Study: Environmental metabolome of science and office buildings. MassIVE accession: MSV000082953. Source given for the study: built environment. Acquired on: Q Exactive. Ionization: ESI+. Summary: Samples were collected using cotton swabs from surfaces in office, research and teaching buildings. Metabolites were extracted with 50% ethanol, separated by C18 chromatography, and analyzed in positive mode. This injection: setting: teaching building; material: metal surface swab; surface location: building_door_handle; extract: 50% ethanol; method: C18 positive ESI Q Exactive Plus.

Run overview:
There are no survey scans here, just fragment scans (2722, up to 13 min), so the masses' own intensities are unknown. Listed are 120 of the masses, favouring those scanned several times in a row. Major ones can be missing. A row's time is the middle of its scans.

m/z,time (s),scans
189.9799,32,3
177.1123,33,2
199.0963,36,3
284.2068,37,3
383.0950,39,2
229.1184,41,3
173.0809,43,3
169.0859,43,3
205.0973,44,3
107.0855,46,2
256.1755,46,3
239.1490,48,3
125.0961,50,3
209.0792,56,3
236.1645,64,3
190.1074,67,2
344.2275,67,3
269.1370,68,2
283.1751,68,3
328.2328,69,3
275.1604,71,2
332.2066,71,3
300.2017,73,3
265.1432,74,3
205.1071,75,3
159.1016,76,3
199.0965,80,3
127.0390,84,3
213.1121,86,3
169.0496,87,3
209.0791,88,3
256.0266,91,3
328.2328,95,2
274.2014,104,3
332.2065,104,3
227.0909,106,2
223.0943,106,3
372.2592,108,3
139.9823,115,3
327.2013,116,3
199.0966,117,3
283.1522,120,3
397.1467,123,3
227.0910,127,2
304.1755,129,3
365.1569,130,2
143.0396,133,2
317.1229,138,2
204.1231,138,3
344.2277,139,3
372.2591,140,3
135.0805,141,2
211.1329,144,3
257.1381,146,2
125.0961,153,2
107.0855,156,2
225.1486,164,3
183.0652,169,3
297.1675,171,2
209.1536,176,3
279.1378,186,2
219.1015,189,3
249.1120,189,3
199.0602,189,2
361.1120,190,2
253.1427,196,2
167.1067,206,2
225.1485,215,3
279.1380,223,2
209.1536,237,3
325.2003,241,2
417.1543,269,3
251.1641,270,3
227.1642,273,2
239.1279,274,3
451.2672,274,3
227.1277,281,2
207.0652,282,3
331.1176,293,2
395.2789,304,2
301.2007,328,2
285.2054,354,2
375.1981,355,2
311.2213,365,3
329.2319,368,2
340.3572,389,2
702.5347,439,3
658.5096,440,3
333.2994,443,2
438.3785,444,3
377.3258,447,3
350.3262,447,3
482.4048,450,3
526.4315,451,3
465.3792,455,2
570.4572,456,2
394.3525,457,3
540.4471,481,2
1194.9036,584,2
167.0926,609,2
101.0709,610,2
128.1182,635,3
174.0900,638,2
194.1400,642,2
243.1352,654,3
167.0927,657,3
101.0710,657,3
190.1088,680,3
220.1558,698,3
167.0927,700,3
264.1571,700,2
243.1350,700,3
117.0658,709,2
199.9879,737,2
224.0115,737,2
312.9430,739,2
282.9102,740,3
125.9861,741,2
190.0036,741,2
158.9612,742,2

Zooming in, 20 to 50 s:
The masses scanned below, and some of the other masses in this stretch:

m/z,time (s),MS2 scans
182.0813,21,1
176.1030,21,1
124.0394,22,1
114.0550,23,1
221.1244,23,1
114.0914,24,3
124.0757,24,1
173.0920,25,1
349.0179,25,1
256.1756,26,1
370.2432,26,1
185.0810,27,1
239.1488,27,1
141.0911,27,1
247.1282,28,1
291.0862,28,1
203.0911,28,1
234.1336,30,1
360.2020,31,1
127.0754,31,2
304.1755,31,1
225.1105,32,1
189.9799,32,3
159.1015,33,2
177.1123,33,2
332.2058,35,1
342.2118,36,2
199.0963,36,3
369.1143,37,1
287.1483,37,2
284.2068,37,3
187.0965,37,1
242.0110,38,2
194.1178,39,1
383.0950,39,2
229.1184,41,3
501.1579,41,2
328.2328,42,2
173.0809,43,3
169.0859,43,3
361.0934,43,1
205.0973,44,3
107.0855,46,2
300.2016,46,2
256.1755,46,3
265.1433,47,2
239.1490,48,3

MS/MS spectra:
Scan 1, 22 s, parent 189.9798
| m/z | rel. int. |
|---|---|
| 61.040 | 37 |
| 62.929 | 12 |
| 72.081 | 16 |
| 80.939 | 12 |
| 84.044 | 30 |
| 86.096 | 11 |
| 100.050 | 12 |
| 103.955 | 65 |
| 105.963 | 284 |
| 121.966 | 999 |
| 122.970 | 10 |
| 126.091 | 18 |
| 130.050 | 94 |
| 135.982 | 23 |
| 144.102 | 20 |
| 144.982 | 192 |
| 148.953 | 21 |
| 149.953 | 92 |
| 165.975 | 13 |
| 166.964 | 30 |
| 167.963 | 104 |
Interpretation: Reads as inorganic or metal-containing ion. Confidence 0.80.

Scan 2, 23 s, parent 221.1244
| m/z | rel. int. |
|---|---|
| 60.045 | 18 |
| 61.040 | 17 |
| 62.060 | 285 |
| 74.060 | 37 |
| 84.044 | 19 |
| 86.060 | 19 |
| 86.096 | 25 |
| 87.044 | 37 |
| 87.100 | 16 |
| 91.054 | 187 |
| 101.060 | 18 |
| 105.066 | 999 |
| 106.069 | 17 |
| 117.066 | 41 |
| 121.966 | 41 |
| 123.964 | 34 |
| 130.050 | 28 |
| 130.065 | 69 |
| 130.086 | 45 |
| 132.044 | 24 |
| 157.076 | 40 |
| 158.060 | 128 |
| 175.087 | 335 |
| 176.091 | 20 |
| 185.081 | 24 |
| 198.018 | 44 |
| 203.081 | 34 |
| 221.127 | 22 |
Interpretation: Best ion formula, uncertain: C7H17N4O4+. Confidence 0.59.
Assigned peaks:
62.060: C2H8NO+
105.066: C3H9N2O2+
117.066: C4H9N2O2+
130.086: C6H12NO2+

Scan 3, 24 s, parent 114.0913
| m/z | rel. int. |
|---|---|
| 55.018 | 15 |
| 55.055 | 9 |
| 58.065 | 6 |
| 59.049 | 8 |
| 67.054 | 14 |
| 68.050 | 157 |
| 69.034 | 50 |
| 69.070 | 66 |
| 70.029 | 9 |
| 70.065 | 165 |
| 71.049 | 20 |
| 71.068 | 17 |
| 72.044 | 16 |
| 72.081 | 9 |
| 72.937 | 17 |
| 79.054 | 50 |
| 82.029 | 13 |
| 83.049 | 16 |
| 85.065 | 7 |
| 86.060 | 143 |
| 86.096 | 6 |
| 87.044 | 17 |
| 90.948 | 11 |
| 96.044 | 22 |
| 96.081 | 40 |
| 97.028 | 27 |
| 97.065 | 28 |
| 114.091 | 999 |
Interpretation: Ion formula C6H12NO+; adduct and structure open. Confidence 1.00.
Assigned peaks:
55.018: C3H3O+
55.055: C4H7+
59.049: C3H7O+
67.054: C5H7+
68.050: C4H6N+
69.034: C4H5O+
69.070: C5H9+
70.029: C3H4NO+
70.065: C4H8N+
71.049: C4H7O+
72.044: C3H6NO+
72.081: C4H10N+
79.054: C6H7+
83.049: C5H7O+
85.065: C5H9O+
86.060: C4H8NO+
96.081: C6H10N+
97.065: C6H9O+
114.091: C6H12NO+ (precursor)

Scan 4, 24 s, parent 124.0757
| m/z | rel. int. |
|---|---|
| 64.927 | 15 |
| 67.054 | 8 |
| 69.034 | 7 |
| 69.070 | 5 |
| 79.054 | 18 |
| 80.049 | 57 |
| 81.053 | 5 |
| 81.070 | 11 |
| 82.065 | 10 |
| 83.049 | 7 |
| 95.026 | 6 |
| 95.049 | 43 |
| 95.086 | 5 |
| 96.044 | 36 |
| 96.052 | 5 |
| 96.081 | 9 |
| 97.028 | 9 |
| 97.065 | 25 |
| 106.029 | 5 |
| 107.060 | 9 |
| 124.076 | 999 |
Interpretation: Ion formula C7H10NO+; adduct and structure open. Confidence 0.97.
Assigned peaks:
67.054: C5H7+
69.034: C4H5O+
69.070: C5H9+
79.054: C6H7+
80.049: C5H6N+
81.070: C6H9+
82.065: C5H8N+
83.049: C5H7O+
95.049: C6H7O+
96.044: C5H6NO+
96.081: C6H10N+
97.065: C6H9O+
124.076: C7H10NO+ (precursor)

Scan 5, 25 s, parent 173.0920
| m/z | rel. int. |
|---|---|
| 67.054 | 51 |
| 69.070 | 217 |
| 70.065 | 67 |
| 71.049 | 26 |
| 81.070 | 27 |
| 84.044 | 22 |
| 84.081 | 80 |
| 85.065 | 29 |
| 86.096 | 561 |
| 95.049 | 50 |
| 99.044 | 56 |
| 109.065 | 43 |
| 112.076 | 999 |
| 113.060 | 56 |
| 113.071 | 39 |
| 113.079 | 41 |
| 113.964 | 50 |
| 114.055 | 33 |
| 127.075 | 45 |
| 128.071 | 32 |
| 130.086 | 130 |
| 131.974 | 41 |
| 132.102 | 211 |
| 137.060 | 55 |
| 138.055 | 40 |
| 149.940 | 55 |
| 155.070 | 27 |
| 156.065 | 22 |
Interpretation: Ion formula C7H13N2O3+; adduct and structure open. Confidence 0.99.
Assigned peaks:
67.054: C5H7+
69.070: C5H9+
70.065: C4H8N+
84.081: C5H10N+
86.096: C5H12N+
95.049: C6H7O+
99.044: C5H7O2+
112.076: C6H10NO+
113.060: C6H9O2+
130.086: C6H12NO2+

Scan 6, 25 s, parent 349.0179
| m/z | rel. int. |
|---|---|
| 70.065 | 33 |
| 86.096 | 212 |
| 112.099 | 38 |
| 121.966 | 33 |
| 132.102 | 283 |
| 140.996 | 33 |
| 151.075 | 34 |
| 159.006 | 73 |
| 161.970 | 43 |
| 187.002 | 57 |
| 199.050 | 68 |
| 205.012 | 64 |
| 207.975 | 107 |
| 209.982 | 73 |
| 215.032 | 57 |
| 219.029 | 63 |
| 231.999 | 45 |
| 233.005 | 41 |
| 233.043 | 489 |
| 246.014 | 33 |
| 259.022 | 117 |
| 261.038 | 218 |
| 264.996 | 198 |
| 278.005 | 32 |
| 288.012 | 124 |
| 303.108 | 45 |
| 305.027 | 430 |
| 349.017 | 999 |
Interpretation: Losses from the precursor: CO2 to 305.027. Small ions: 132.102 C6H14NO2+, 86.096 C5H12N+, 70.065 C4H8N+. Commonly read as 86.096 (leucine or isoleucine immonium), though other structures fit. Formula: undetermined. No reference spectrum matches.

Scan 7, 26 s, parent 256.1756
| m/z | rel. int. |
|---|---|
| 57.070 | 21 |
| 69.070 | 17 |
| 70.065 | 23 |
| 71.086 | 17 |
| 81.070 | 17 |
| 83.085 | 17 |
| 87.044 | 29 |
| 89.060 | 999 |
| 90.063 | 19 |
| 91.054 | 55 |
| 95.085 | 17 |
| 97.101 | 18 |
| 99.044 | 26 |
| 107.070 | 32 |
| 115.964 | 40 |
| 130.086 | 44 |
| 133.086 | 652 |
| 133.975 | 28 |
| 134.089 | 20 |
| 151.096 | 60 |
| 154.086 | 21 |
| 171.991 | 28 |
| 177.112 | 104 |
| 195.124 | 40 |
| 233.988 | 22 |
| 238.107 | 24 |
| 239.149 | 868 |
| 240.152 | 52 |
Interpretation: Likely pentaethylene glycol, OCCOCCOCCOCCOCCO (C10H22O6, [M+NH4]+). Confidence 0.90.
Assigned peaks:
89.060: C4H9O2+ (piece *CCOCCO)
91.054: C7H7+
133.086: C6H13O3+ (piece *CCOCCOCCO)
151.096: C6H15O4+ (piece *OCCOCCOCCO)
177.112: C8H17O4+ (piece *CCOCCOCCOCCO)
239.149: C10H23O6+
Candidates for C10H22O6 [M+NH4]+, with the chance of each:
0.90 pentaethylene glycol, OCCOCCOCCOCCOCCO
0.10 other

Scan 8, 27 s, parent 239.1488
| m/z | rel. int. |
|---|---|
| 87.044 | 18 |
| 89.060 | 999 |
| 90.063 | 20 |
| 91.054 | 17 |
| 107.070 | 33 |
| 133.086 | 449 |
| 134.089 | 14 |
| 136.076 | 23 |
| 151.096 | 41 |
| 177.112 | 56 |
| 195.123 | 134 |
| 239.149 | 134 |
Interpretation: Elutes with scan 7, and the two masses fit one molecule, C10H22O6, as [M+NH4]+ there and [M+H]+ here. The ion is then C10H23O6+.
Assigned peaks:
89.060: C4H9O2+
133.086: C6H13O3+
151.096: C6H15O4+
177.112: C8H17O4+
195.123: C8H19O5+
239.149: C10H23O6+ (precursor)

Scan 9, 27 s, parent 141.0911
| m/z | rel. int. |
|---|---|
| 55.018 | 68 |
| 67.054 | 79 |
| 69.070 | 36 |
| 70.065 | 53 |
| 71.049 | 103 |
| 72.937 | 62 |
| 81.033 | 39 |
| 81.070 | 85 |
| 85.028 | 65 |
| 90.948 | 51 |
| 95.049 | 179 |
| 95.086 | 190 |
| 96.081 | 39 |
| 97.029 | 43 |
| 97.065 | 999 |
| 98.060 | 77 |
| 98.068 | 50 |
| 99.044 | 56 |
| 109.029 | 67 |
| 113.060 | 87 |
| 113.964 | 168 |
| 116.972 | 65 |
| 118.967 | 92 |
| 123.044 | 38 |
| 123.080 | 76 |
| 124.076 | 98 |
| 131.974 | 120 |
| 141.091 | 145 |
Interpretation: Ion formula C8H13O2+; adduct and structure open. Confidence 0.99.
Assigned peaks:
55.018: C3H3O+
67.054: C5H7+
71.049: C4H7O+
81.070: C6H9+
85.028: C4H5O2+
95.049: C6H7O+
95.086: C7H11+
97.029: C5H5O2+
97.065: C6H9O+
99.044: C5H7O2+
113.060: C6H9O2+
123.080: C8H11O+
141.091: C8H13O2+ (precursor)

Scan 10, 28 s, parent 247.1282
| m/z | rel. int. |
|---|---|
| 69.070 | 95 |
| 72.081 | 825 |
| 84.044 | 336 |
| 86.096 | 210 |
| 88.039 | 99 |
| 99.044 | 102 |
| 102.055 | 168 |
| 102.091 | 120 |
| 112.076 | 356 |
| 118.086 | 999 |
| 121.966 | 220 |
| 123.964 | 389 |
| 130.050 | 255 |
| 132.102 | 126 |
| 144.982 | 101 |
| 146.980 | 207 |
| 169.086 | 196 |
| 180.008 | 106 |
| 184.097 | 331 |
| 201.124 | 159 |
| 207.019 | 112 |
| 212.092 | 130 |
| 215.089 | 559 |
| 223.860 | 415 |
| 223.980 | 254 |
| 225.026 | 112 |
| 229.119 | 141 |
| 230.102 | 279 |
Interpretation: C10H19N2O5+; most likely C10H18N2O5 as [M+H]+. No structure assigned. Confidence 0.93.
Assigned peaks:
69.070: C5H9+
72.081: C4H10N+
84.044: C4H6NO+
86.096: C5H12N+
88.039: C3H6NO2+
99.044: C5H7O2+
102.055: C4H8NO2+
102.091: C5H12NO+
112.076: C6H10NO+
118.086: C5H12NO2+
130.050: C5H8NO3+
132.102: C6H14NO2+
169.086: C9H13O3+
184.097: C9H14NO3+
201.124: C9H17N2O3+
212.092: C10H14NO4+
230.102: C10H16NO5+
Candidates for C10H18N2O5 [M+H]+, with the chance of each:
0.34 gamma-glutamylvaline, CC(C)C(NC(=O)CCC(N)C(=O)O)C(=O)O
0.10 2-amino-5-[[(1S)-1-carboxybutyl]amino]-5-oxopentanoic acid, CCCC(NC(=O)CCC(N)C(=O)O)C(=O)O
0.03 H-glu-val-oh, CC(C)C(NC(=O)C(N)CCC(=O)O)C(=O)O
0.53 other

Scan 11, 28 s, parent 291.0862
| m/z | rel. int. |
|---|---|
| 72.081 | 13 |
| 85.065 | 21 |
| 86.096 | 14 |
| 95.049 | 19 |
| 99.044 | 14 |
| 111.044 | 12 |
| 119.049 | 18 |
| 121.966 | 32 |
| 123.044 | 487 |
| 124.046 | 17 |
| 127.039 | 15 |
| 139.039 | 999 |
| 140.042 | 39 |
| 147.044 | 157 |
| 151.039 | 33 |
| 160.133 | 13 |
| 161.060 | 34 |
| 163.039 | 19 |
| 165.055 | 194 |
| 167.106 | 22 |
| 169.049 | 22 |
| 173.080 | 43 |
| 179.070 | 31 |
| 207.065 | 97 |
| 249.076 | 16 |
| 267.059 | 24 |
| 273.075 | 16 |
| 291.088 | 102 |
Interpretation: Putatively epicatechin (C15H14O6, [M+H]+): Oc1cc(C2Oc3cc(O)cc(O)c3CC2O)ccc1O Ambiguous: 3`,4,4`,5,7-Pentahydroxyflavan (Oc1cc(O)c2c(c1)OC(c1ccc(O)c(O)c1)CC2O) fits too.
Assigned peaks:
95.049: C6H7O+
119.049: C8H7O+
123.044: C7H7O2+
127.039: C6H7O3+
139.039: C7H7O3+
147.044: C9H7O2+
151.039: C8H7O3+
161.060: C10H9O2+
163.039: C9H7O3+
165.055: C9H9O3+
169.049: C8H9O4+
179.070: C10H11O3+
207.065: C11H11O4+
249.076: C13H13O5+
273.075: C15H13O5+
291.088: C15H15O6+ (precursor)

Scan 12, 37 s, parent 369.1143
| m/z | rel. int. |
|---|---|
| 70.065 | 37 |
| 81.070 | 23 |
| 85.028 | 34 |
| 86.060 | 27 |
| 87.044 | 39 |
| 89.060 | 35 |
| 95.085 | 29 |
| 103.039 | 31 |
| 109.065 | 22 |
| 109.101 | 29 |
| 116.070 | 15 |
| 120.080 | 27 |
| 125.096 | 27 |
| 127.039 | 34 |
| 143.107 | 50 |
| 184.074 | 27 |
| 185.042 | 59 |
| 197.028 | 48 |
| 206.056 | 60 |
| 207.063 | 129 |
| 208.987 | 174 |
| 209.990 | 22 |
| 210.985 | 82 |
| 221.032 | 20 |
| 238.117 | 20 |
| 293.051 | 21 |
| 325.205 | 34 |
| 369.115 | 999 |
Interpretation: Small ions: 143.107 C8H15O2+, 127.039 C6H7O3+, 125.096 C8H13O+, 120.080 C8H10N+, 116.070 C5H10NO2+, 109.101 C8H13+, 109.065 C7H9O+, 103.039 C4H7O3+, 95.085 C7H11+, 89.060 C4H9O2+, 87.044 C4H7O2+, 86.060 C4H8NO+, 85.028 C4H5O2+, 81.070 C6H9+, 70.065 C4H8N+. Commonly read as 120.080 (phenylalanine immonium), 89.060 (polyethylene glycol unit), 70.065 (proline immonium), though other structures fit. Formula: undetermined. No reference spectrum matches.

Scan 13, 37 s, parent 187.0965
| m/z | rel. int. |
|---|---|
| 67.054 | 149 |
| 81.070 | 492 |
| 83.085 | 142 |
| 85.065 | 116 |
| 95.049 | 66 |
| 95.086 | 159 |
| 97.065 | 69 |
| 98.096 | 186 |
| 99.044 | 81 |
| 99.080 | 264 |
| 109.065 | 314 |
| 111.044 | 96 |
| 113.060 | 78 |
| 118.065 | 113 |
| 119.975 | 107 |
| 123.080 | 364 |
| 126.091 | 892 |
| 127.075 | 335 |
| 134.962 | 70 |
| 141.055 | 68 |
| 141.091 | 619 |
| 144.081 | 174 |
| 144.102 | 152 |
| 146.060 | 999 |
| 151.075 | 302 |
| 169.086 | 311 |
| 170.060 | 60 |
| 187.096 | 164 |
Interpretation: C9H15O4+; most likely C9H14O4 as [M+H]+. No structure assigned. Confidence 0.83.
Assigned peaks:
67.054: C5H7+
81.070: C6H9+
83.085: C6H11+
85.065: C5H9O+
95.049: C6H7O+
95.086: C7H11+
97.065: C6H9O+
99.044: C5H7O2+
99.080: C6H11O+
109.065: C7H9O+
111.044: C6H7O2+
113.060: C6H9O2+
123.080: C8H11O+
127.075: C7H11O2+
141.055: C7H9O3+
141.091: C8H13O2+
151.075: C9H11O2+
169.086: C9H13O3+
187.096: C9H15O4+ (precursor)

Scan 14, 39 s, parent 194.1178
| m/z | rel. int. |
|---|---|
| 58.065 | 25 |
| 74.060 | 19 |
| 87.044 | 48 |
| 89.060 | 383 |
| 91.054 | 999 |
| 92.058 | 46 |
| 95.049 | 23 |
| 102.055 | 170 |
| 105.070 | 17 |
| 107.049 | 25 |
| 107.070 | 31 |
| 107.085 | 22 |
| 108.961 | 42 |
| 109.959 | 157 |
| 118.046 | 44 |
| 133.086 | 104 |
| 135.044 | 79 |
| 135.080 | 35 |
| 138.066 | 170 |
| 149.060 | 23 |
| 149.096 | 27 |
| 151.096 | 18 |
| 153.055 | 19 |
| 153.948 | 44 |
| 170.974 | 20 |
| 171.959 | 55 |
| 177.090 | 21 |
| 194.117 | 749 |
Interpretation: C11H16NO2+; most likely C11H15NO2 as [M+H]+. No structure assigned. Confidence 0.89.
Assigned peaks:
87.044: C4H7O2+
91.054: C7H7+
102.055: C4H8NO2+
135.044: C8H7O2+
194.117: C11H16NO2+ (precursor)

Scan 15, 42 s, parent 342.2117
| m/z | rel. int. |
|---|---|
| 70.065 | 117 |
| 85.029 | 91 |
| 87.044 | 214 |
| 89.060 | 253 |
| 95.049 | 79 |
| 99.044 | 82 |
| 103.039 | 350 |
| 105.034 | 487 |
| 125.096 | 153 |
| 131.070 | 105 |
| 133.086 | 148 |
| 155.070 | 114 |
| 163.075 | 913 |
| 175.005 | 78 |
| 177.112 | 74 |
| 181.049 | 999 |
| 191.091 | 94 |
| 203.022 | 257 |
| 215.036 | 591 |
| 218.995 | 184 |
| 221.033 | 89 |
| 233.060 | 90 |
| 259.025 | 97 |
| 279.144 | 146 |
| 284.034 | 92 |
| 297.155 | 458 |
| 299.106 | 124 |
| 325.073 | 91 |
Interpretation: C14H32NO8+; most likely C14H28O8 as [M+NH4]+. No structure assigned. A better scan would help confirm this. Confidence 0.80.
Assigned peaks:
85.029: C4H5O2+
87.044: C4H7O2+
89.060: C4H9O2+
95.049: C6H7O+
99.044: C5H7O2+
103.039: C4H7O3+
105.034: C7H5O+
125.096: C8H13O+
131.070: C6H11O3+
133.086: C6H13O3+
155.070: C8H11O3+
163.075: C10H11O2+
177.112: C8H17O4+
181.049: C9H9O4+
279.144: C12H23O7+
297.155: C12H25O8+

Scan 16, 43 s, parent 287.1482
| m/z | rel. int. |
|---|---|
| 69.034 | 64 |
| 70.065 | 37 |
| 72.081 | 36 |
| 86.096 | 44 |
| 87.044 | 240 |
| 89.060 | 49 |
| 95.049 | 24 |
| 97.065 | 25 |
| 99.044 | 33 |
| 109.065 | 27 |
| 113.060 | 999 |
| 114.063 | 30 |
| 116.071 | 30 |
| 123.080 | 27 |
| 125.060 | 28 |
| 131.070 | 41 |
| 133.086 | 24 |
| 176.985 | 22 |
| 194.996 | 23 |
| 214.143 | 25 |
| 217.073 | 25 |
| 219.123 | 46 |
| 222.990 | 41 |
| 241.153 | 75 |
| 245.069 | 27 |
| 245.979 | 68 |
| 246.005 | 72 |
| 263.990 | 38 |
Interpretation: Tentatively C=C(C)C(=O)OCCOCCOCCOC(=O)C(=C)C (C14H22O6, [M+H]+). A better scan would help confirm this. Confidence 0.68.
Assigned peaks:
69.034: C4H5O+
87.044: C4H7O2+
89.060: C4H9O2+
113.060: C6H9O2+
131.070: C6H11O3+
219.123: C10H19O5+
Candidates for C14H22O6 [M+H]+, with the chance of each:
0.68 C=C(C)C(=O)OCCOCCOCCOC(=O)C(=C)C
0.32 other

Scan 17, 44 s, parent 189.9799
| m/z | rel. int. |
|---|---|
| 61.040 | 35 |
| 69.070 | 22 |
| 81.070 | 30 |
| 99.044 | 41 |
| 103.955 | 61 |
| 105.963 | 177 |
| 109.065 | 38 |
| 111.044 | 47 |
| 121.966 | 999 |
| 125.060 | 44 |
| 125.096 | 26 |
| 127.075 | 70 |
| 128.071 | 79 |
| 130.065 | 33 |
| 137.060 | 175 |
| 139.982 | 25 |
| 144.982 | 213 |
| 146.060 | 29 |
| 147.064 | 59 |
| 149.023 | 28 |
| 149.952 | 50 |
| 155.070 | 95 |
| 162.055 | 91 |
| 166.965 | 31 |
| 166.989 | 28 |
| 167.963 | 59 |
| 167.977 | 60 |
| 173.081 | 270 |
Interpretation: Reads as inorganic or metal-containing ion. A better scan would help confirm this. Confidence 0.78.

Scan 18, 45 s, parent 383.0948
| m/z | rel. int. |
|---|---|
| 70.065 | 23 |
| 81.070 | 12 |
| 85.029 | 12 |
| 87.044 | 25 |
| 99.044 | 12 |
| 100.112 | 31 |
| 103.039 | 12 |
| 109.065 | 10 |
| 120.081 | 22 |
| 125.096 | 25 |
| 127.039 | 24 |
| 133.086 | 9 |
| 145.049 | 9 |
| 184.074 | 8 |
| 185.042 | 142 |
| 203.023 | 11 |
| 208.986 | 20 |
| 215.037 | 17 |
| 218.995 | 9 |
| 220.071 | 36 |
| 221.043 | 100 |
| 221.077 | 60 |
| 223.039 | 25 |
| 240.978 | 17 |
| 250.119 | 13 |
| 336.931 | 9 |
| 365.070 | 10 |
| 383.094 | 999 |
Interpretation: Losses from the precursor: C6H10O5 to 221.043. Small ions: 133.086 C6H13O3+, 127.039 C6H7O3+, 125.096 C8H13O+, 120.081 C8H10N+, 109.065 C7H9O+, 103.039 C4H7O3+, 100.112 C6H14N+, 99.044 C5H7O2+, 87.044 C4H7O2+, 85.029 C4H5O2+, 81.070 C6H9+, 70.065 C4H8N+. Commonly read as 120.081 (phenylalanine immonium), 70.065 (proline immonium), though other structures fit. Formula: undetermined. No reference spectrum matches.

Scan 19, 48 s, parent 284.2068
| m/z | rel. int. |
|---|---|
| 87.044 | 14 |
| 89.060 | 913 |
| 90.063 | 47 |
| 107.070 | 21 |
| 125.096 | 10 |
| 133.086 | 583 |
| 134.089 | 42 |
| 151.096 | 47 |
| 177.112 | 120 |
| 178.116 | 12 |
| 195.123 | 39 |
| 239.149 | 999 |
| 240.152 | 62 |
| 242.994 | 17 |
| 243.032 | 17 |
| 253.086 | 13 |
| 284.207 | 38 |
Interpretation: Tentatively 3,6,9,12,15-Pentaoxaheptadecan-1-ol, CCOCCOCCOCCOCCOCCO (C12H26O6, [M+NH4]+). Confidence 0.55. Class: Organooxygen compounds.
Assigned peaks:
89.060: C4H9O2+
133.086: C6H13O3+
151.096: C6H15O4+
239.149: C10H23O6+
284.207: C12H30NO6+ (precursor)
Candidates for C12H26O6 [M+NH4]+, with the chance of each:
0.55 3,6,9,12,15-Pentaoxaheptadecan-1-ol, CCOCCOCCOCCOCCOCCO
0.45 other

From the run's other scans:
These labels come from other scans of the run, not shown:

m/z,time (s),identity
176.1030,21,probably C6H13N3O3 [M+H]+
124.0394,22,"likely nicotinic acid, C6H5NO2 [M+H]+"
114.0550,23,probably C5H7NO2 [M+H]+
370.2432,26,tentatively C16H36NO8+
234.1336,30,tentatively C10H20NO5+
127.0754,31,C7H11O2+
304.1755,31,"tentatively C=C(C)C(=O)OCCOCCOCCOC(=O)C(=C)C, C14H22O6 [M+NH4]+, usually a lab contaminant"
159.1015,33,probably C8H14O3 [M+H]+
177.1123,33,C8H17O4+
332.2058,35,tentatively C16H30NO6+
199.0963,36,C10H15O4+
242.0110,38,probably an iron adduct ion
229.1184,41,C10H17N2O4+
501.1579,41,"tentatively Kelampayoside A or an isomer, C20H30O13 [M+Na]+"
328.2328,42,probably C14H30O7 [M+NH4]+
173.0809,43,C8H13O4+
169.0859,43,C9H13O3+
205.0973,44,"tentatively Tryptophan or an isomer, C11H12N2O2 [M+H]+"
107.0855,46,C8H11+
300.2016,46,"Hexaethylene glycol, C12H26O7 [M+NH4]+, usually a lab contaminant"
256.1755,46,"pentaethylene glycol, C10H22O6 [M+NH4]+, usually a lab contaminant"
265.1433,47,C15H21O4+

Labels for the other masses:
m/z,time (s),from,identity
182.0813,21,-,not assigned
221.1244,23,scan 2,tentatively C7H17N4O4+
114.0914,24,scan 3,C6H12NO+
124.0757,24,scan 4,C7H10NO+
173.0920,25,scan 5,C7H13N2O3+
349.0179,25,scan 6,not assigned
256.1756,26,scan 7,"likely pentaethylene glycol, C10H22O6 [M+NH4]+, usually a lab contaminant"
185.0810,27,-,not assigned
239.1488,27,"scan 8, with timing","probably [M+H]+ of the molecule that gives 256.1756 (likely pentaethylene glycol), usually a lab contaminant"
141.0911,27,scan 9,C8H13O2+
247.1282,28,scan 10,probably C10H18N2O5 [M+H]+
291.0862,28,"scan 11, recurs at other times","putatively epicatechin or an isomer, C15H14O6 [M+H]+ (perhaps background, or a peak's tail)"
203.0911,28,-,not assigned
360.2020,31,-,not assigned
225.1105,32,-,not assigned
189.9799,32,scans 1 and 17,probably an inorganic or metal-containing ion
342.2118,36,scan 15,probably C14H28O8 [M+NH4]+
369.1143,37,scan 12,not assigned
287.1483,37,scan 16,"tentatively C=C(C)C(=O)OCCOCCOCCOC(=O)C(=C)C, C14H22O6 [M+H]+, usually a lab contaminant"
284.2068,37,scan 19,"tentatively 3,6,9,12,15-Pentaoxaheptadecan-1-ol, C12H26O6 [M+NH4]+, usually a lab contaminant"
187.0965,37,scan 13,probably C9H14O4 [M+H]+
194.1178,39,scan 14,probably C11H15NO2 [M+H]+
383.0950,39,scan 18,not assigned
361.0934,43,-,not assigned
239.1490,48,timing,"probably [M+H]+ of the molecule that gives 256.1755 (pentaethylene glycol), usually a lab contaminant"

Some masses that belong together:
- At 26 s, 2 masses probably come from one molecule, likely pentaethylene glycol (C10H22O6), usually a lab contaminant: 256.1756 [M+NH4]+ and 239.1488 [M+H]+.
- At 46 s, 2 masses probably come from one molecule, pentaethylene glycol (C10H22O6), usually a lab contaminant: 256.1755 [M+NH4]+ and 239.1490 [M+H]+.